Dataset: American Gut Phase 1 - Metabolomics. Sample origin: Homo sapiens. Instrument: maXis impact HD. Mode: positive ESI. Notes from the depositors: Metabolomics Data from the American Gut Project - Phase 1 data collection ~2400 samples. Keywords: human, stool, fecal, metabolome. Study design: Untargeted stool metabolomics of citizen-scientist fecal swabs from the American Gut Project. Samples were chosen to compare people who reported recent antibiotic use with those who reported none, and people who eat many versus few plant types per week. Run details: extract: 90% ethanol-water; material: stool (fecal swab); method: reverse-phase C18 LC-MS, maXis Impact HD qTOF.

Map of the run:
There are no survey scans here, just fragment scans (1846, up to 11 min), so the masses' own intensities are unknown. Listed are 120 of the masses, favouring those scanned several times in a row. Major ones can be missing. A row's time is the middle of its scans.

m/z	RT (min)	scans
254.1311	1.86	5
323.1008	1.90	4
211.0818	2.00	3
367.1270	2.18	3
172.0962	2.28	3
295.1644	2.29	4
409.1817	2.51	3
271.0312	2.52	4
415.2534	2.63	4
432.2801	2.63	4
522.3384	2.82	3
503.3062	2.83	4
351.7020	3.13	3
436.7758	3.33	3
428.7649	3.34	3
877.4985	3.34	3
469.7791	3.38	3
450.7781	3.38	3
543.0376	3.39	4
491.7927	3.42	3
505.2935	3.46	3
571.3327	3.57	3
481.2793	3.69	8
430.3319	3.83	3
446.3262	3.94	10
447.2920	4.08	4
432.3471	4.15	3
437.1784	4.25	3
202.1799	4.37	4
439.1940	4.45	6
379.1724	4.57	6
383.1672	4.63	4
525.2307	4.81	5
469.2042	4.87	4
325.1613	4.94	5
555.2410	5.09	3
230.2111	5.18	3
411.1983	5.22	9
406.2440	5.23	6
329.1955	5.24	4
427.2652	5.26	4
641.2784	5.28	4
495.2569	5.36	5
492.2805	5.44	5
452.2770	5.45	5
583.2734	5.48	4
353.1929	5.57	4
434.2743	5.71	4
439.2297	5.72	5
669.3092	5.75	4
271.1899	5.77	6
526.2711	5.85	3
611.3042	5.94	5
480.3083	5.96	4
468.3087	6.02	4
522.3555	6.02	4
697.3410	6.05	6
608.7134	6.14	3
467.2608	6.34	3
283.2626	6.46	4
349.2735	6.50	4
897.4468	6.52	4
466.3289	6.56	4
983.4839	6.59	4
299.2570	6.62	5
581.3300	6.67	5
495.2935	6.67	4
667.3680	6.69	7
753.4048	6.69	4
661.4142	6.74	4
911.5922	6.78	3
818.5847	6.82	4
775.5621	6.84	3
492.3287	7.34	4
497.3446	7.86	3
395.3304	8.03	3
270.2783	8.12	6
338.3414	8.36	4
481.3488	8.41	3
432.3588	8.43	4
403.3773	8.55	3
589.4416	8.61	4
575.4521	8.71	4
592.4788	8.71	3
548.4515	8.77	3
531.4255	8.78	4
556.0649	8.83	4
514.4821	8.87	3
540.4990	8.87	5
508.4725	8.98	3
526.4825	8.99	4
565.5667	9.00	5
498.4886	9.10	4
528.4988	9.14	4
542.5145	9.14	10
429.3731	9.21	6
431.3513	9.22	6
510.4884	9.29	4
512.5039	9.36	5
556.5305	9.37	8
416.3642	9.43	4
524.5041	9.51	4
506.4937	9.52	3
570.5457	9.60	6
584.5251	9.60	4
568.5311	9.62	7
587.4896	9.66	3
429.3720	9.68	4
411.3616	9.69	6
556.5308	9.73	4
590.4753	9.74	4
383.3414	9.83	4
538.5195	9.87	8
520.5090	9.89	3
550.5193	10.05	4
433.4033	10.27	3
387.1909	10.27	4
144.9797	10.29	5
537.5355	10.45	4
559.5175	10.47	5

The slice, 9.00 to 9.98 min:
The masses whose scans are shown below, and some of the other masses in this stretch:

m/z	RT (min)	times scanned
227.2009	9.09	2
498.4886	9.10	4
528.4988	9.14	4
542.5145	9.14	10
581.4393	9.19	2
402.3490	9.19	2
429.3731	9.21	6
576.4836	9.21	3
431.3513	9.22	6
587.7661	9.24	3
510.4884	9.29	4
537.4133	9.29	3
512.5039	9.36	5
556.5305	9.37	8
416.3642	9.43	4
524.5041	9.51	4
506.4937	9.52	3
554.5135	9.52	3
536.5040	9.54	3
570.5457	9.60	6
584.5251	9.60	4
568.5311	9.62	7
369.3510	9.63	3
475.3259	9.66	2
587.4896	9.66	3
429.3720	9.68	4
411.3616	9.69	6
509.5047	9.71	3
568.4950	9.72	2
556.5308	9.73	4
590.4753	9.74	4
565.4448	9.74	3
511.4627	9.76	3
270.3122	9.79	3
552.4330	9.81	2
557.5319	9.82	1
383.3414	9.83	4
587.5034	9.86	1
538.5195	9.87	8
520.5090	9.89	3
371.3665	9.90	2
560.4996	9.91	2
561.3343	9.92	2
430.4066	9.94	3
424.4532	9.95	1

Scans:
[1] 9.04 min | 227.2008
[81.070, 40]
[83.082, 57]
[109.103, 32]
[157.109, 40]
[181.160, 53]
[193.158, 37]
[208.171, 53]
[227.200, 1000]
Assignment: Ion formula probably C14H27O2+. This scan alone may not settle the call.

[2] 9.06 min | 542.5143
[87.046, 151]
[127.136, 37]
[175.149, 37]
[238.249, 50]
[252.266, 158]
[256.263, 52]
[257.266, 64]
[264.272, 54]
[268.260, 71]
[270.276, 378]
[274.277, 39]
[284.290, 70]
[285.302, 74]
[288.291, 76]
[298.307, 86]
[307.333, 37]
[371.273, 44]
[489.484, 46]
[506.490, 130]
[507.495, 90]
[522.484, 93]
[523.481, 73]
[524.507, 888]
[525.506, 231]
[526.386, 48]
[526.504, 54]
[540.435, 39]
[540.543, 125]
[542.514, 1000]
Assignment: The ion is C33H68NO4+.

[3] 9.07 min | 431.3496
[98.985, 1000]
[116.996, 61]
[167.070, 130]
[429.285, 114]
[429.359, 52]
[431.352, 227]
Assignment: Ion formula probably C28H47O3+. This scan alone may not settle the call. Some main peaks are unassigned, so the spectrum may be mixed.

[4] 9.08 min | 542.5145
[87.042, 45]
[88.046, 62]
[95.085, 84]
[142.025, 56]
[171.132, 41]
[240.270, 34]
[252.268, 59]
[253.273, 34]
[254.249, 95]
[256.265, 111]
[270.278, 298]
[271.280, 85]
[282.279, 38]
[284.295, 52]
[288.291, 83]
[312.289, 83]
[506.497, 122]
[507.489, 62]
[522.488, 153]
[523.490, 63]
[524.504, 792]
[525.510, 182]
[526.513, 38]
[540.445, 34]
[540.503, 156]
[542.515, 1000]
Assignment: Likely the lipid Cer 33:0;O3 (C33H67NO4, [M+H]+). This scan alone may not settle the call.
Assigned peaks: m/z 95.085 C7H11+ | m/z 252.268 C17H34N+ | m/z 270.278 C17H36NO+ | m/z 282.279 C18H36NO+ | m/z 284.295 C18H38NO+ | m/z 312.289 C19H38NO2+ | m/z 524.504 C33H66NO3+ | m/z 542.515 C33H68NO4+ (precursor)

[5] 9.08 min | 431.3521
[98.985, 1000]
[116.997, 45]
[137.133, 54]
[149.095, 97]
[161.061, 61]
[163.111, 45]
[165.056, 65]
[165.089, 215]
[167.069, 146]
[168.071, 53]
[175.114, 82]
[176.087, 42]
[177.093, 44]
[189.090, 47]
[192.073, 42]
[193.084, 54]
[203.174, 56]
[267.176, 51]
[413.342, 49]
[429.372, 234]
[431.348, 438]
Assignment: Ion formula probably C28H47O3+. Some main peaks are unassigned, so the spectrum may be mixed.

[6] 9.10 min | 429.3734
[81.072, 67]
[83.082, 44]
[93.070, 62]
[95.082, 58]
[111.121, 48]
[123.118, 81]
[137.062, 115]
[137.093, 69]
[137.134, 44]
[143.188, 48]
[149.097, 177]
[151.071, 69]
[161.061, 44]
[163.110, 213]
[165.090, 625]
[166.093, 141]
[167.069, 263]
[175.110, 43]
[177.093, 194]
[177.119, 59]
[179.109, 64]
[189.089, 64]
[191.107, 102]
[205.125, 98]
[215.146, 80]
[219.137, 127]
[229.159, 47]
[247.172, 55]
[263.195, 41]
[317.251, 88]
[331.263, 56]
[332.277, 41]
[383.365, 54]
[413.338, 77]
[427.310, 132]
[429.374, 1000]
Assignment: The ion is C29H49O2+.

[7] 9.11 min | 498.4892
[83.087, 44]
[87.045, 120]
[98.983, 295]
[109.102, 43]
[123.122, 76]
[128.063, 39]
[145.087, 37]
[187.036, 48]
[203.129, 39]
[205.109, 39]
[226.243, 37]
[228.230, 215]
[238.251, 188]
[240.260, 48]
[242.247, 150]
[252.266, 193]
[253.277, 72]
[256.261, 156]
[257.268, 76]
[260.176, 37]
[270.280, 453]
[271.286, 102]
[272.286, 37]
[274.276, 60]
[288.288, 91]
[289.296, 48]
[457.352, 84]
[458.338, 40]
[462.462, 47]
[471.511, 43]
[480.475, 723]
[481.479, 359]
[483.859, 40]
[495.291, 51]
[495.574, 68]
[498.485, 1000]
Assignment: Likely formula C31H63NO3 ([M+H]+, ion C31H64NO3+).

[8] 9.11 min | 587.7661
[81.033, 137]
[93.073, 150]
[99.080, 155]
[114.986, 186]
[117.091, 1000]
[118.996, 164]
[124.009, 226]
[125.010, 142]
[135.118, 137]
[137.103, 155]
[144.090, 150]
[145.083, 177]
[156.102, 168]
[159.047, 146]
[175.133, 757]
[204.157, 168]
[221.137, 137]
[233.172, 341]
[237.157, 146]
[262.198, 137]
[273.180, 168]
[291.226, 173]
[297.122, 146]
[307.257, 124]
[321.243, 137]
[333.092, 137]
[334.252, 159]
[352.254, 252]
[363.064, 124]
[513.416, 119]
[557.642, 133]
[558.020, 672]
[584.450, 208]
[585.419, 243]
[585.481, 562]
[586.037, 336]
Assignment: By mass alone: 156.102 C8H14NO2+. No formula scored well. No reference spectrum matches.

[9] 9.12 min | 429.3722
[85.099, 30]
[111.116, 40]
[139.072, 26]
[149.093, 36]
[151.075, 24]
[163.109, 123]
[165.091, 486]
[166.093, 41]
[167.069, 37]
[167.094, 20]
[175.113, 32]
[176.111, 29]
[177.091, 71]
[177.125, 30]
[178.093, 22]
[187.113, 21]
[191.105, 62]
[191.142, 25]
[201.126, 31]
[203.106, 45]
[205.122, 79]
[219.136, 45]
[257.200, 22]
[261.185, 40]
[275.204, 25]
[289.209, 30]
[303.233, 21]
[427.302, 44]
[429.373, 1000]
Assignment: The ion is C29H49O2+. This scan alone may not settle the call.
Assigned peaks: m/z 111.116 C8H15+ | m/z 151.075 C9H11O2+ | m/z 165.091 C10H13O2+ | m/z 177.091 C11H13O2+ | m/z 191.142 C13H19O+ | m/z 201.126 C14H17O+ | m/z 203.106 C13H15O2+ | m/z 205.122 C13H17O2+ | m/z 219.136 C14H19O2+ | m/z 261.185 C17H25O2+ | m/z 303.233 C20H31O2+ | m/z 429.373 C29H49O2+ (precursor)

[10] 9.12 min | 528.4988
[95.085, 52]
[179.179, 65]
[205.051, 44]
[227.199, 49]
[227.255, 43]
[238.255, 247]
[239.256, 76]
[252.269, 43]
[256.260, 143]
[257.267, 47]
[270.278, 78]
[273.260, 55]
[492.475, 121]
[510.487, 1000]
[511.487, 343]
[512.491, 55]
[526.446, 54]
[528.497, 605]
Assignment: Likely formula C32H65NO4 ([M+H]+, ion C32H66NO4+). This scan alone may not settle the call.
Assigned peaks: m/z 95.085 C7H11+ | m/z 179.179 C13H23+ | m/z 227.199 C14H27O2+ | m/z 252.269 C17H34N+ | m/z 270.278 C17H36NO+ | m/z 492.475 C32H62NO2+ | m/z 510.487 C32H64NO3+ | m/z 528.497 C32H66NO4+ (precursor)

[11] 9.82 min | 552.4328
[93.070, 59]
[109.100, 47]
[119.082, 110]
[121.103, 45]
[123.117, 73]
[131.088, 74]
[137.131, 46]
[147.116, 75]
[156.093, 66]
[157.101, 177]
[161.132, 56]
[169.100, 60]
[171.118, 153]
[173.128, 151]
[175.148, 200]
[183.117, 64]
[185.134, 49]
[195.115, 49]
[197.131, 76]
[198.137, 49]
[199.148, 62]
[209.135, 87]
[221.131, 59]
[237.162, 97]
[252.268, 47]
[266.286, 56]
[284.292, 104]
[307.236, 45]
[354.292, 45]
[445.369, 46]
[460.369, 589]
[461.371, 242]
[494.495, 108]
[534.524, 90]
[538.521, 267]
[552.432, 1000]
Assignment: By mass alone: 169.100 C13H13+, 161.132 C12H17+, 157.101 C12H13+, 147.116 C11H15+, 123.117 C9H15+, 93.070 C7H9+. No formula scored well. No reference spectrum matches.

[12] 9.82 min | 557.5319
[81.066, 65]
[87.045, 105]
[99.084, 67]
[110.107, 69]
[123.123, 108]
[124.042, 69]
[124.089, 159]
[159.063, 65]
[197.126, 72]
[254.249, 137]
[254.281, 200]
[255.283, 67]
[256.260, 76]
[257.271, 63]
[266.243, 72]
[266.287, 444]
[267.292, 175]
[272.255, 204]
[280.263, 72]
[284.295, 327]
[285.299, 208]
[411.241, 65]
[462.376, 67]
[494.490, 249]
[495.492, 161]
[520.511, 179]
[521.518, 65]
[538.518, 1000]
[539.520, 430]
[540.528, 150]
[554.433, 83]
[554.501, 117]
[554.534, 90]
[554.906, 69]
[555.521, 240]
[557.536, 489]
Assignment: The ion is C34H70NO4+. The selected precursor is its M+1 isotope peak.

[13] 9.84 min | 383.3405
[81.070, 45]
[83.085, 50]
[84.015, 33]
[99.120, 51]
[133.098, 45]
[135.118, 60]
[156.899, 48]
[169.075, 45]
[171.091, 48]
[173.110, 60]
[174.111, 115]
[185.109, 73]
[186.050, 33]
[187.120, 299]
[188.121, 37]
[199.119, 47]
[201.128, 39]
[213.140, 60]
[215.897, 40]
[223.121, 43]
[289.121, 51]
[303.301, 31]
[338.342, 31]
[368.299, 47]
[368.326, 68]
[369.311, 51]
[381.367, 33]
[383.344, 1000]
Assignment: Ion formula probably C26H43N2+. This scan alone may not settle the call.

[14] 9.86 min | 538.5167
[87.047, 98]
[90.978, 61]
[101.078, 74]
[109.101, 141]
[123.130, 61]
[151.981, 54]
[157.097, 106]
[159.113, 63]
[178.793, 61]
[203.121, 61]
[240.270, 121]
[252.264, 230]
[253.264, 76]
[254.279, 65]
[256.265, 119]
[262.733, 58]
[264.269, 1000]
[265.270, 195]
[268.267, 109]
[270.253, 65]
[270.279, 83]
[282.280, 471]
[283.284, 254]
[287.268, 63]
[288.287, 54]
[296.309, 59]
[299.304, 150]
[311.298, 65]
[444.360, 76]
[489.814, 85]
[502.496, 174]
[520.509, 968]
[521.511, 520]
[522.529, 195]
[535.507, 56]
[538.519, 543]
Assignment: Cer 18:1;O2/16:0, C34H67NO3, [M+H]+; ceramide by its class-specific fragments.
Assigned peaks: m/z 109.101 C8H13+ | m/z 264.269 C18H34N+ | m/z 270.279 C17H36NO+ | m/z 282.280 C18H36NO+ | m/z 502.496 C34H64NO+ | m/z 520.509 C34H66NO2+ | m/z 538.519 C34H68NO3+ (precursor)

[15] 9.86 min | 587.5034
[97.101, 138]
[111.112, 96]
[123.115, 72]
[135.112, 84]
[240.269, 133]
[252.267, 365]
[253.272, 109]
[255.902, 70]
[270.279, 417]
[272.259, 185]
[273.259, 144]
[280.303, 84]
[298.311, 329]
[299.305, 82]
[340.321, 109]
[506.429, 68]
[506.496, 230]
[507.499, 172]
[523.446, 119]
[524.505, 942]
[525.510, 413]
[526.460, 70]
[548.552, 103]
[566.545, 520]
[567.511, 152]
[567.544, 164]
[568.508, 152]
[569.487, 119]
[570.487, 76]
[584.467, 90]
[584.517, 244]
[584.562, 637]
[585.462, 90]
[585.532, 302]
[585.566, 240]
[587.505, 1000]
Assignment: By mass alone: 135.112 C5H15N2O2+, 97.101 C7H13+. No formula scored well. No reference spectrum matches.

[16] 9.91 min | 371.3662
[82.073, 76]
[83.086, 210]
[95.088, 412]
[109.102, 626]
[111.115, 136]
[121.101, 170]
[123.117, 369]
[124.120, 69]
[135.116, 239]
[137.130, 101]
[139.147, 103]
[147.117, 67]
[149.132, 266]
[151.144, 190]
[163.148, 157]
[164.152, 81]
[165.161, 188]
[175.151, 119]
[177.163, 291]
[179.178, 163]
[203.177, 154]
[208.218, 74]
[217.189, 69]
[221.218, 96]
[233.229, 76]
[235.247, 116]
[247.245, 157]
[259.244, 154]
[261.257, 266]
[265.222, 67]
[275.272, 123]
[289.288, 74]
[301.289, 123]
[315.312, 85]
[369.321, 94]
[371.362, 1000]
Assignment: By mass alone: 163.148 C12H19+, 149.132 C11H17+, 147.117 C11H15+, 139.147 C10H19+, 135.116 C10H15+, 123.117 C9H15+, 121.101 C9H13+, 109.102 C8H13+, 83.086 C6H11+. No formula scored well. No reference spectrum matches.

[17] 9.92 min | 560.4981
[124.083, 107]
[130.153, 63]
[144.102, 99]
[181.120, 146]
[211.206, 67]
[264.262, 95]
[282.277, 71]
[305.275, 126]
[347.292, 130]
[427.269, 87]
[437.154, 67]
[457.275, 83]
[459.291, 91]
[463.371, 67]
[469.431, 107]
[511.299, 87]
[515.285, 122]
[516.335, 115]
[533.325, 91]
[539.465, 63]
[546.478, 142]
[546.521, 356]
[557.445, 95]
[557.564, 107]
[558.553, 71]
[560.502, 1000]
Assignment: Appears at about the same time as scan 14, and together they fit one molecule, C34H67NO3, as [M+H]+ there and [M+Na]+ here. The ion is then C34H67NNaO3+.

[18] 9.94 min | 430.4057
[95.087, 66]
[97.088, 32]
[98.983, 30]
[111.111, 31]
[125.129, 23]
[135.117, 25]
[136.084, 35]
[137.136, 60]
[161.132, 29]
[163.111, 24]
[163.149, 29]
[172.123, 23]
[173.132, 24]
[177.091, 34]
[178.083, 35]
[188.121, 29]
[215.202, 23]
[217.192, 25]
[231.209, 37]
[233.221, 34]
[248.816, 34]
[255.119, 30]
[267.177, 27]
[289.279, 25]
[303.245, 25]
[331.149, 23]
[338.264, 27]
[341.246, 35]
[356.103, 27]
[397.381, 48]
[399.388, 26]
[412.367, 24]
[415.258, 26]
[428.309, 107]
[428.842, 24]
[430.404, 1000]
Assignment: Ion formula probably C29H52NO+. This scan alone may not settle the call.

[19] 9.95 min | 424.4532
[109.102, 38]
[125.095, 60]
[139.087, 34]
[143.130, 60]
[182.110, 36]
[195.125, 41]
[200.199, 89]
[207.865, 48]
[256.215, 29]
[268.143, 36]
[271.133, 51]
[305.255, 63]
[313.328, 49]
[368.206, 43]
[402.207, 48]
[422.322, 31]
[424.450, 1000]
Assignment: Ion formula probably C28H58NO+. This scan alone may not settle the call.

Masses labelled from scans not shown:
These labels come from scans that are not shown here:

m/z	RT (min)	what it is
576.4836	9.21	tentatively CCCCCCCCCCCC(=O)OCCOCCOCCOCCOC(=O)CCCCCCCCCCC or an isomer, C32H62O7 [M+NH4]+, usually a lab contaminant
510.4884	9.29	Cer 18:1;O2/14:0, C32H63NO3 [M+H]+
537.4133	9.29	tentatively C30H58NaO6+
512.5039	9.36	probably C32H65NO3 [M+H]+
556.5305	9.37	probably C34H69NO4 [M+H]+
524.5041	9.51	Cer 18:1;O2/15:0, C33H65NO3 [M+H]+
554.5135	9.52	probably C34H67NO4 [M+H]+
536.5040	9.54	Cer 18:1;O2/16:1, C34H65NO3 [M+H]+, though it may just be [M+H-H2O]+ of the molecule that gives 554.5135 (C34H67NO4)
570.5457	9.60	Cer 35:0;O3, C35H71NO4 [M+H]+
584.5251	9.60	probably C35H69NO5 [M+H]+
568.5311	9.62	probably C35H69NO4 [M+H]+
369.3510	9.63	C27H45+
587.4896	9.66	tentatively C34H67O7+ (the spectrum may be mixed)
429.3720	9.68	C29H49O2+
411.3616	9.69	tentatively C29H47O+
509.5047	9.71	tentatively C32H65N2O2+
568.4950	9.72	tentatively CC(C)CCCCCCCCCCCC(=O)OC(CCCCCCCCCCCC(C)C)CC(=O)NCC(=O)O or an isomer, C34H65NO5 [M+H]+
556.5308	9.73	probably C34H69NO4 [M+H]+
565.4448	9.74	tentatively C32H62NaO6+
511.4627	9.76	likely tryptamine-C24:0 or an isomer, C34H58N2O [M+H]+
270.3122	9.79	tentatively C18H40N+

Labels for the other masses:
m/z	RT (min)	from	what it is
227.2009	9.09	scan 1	tentatively C14H27O2+
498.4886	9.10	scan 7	probably C31H63NO3 [M+H]+
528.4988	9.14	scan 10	probably C32H65NO4 [M+H]+
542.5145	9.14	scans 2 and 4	likely Cer 33:0;O3, C33H67NO4 [M+H]+
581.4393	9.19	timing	probably [M+Na]+ of the molecule that gives 576.4836 (C32H62O7), usually a lab contaminant
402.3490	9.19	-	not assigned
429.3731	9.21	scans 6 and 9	probably C29H49O2+
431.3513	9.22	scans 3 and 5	tentatively C28H47O3+ (the spectrum may be mixed)
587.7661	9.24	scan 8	not assigned
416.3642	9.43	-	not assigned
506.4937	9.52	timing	probably [M+H-H2O]+ of the molecule that gives 524.5041 (Cer 18:1;O2/15:0)
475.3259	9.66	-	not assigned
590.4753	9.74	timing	probably [M+Na]+ of the molecule that gives 568.4950 (C34H65NO5)
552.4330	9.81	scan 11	not assigned
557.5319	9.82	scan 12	perhaps an isotope peak of C34H70NO4+
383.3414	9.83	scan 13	tentatively C26H43N2+
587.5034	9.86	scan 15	not assigned
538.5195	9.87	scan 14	Cer 18:1;O2/16:0, C34H67NO3 [M+H]+
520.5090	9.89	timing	probably [M+H-H2O]+ of the molecule that gives 538.5195 (Cer 18:1;O2/16:0)
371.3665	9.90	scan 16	not assigned
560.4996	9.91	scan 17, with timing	probably [M+Na]+ of the molecule that gives 538.5195 (Cer 18:1;O2/16:0)
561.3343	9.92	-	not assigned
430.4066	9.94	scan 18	tentatively C29H52NO+
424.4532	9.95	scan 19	tentatively C28H58NO+

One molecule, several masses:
- At 9.21 min, 2 masses probably come from one molecule, tentatively CCCCCCCCCCCC(=O)OCCOCCOCCOCCOC(=O)CCCCCCCCCCC or an isomer (C32H62O7), usually a lab contaminant: 576.4836 [M+NH4]+ and 581.4393 [M+Na]+.
- At 9.51 min, 2 masses probably come from one molecule, Cer 18:1;O2/15:0 (C33H65NO3): 524.5041 [M+H]+ and 506.4937 [M+H-H2O]+.
- At 9.72 min, 2 masses probably come from one molecule, tentatively CC(C)CCCCCCCCCCCC(=O)OC(CCCCCCCCCCCC(C)C)CC(=O)NCC(=O)O or an isomer (C34H65NO5): 568.4950 [M+H]+ and 590.4753 [M+Na]+.
- At 9.87 min, 3 masses probably come from one molecule, Cer 18:1;O2/16:0 (C34H67NO3): 538.5195 [M+H]+, 560.4996 [M+Na]+ and 520.5090 [M+H-H2O]+.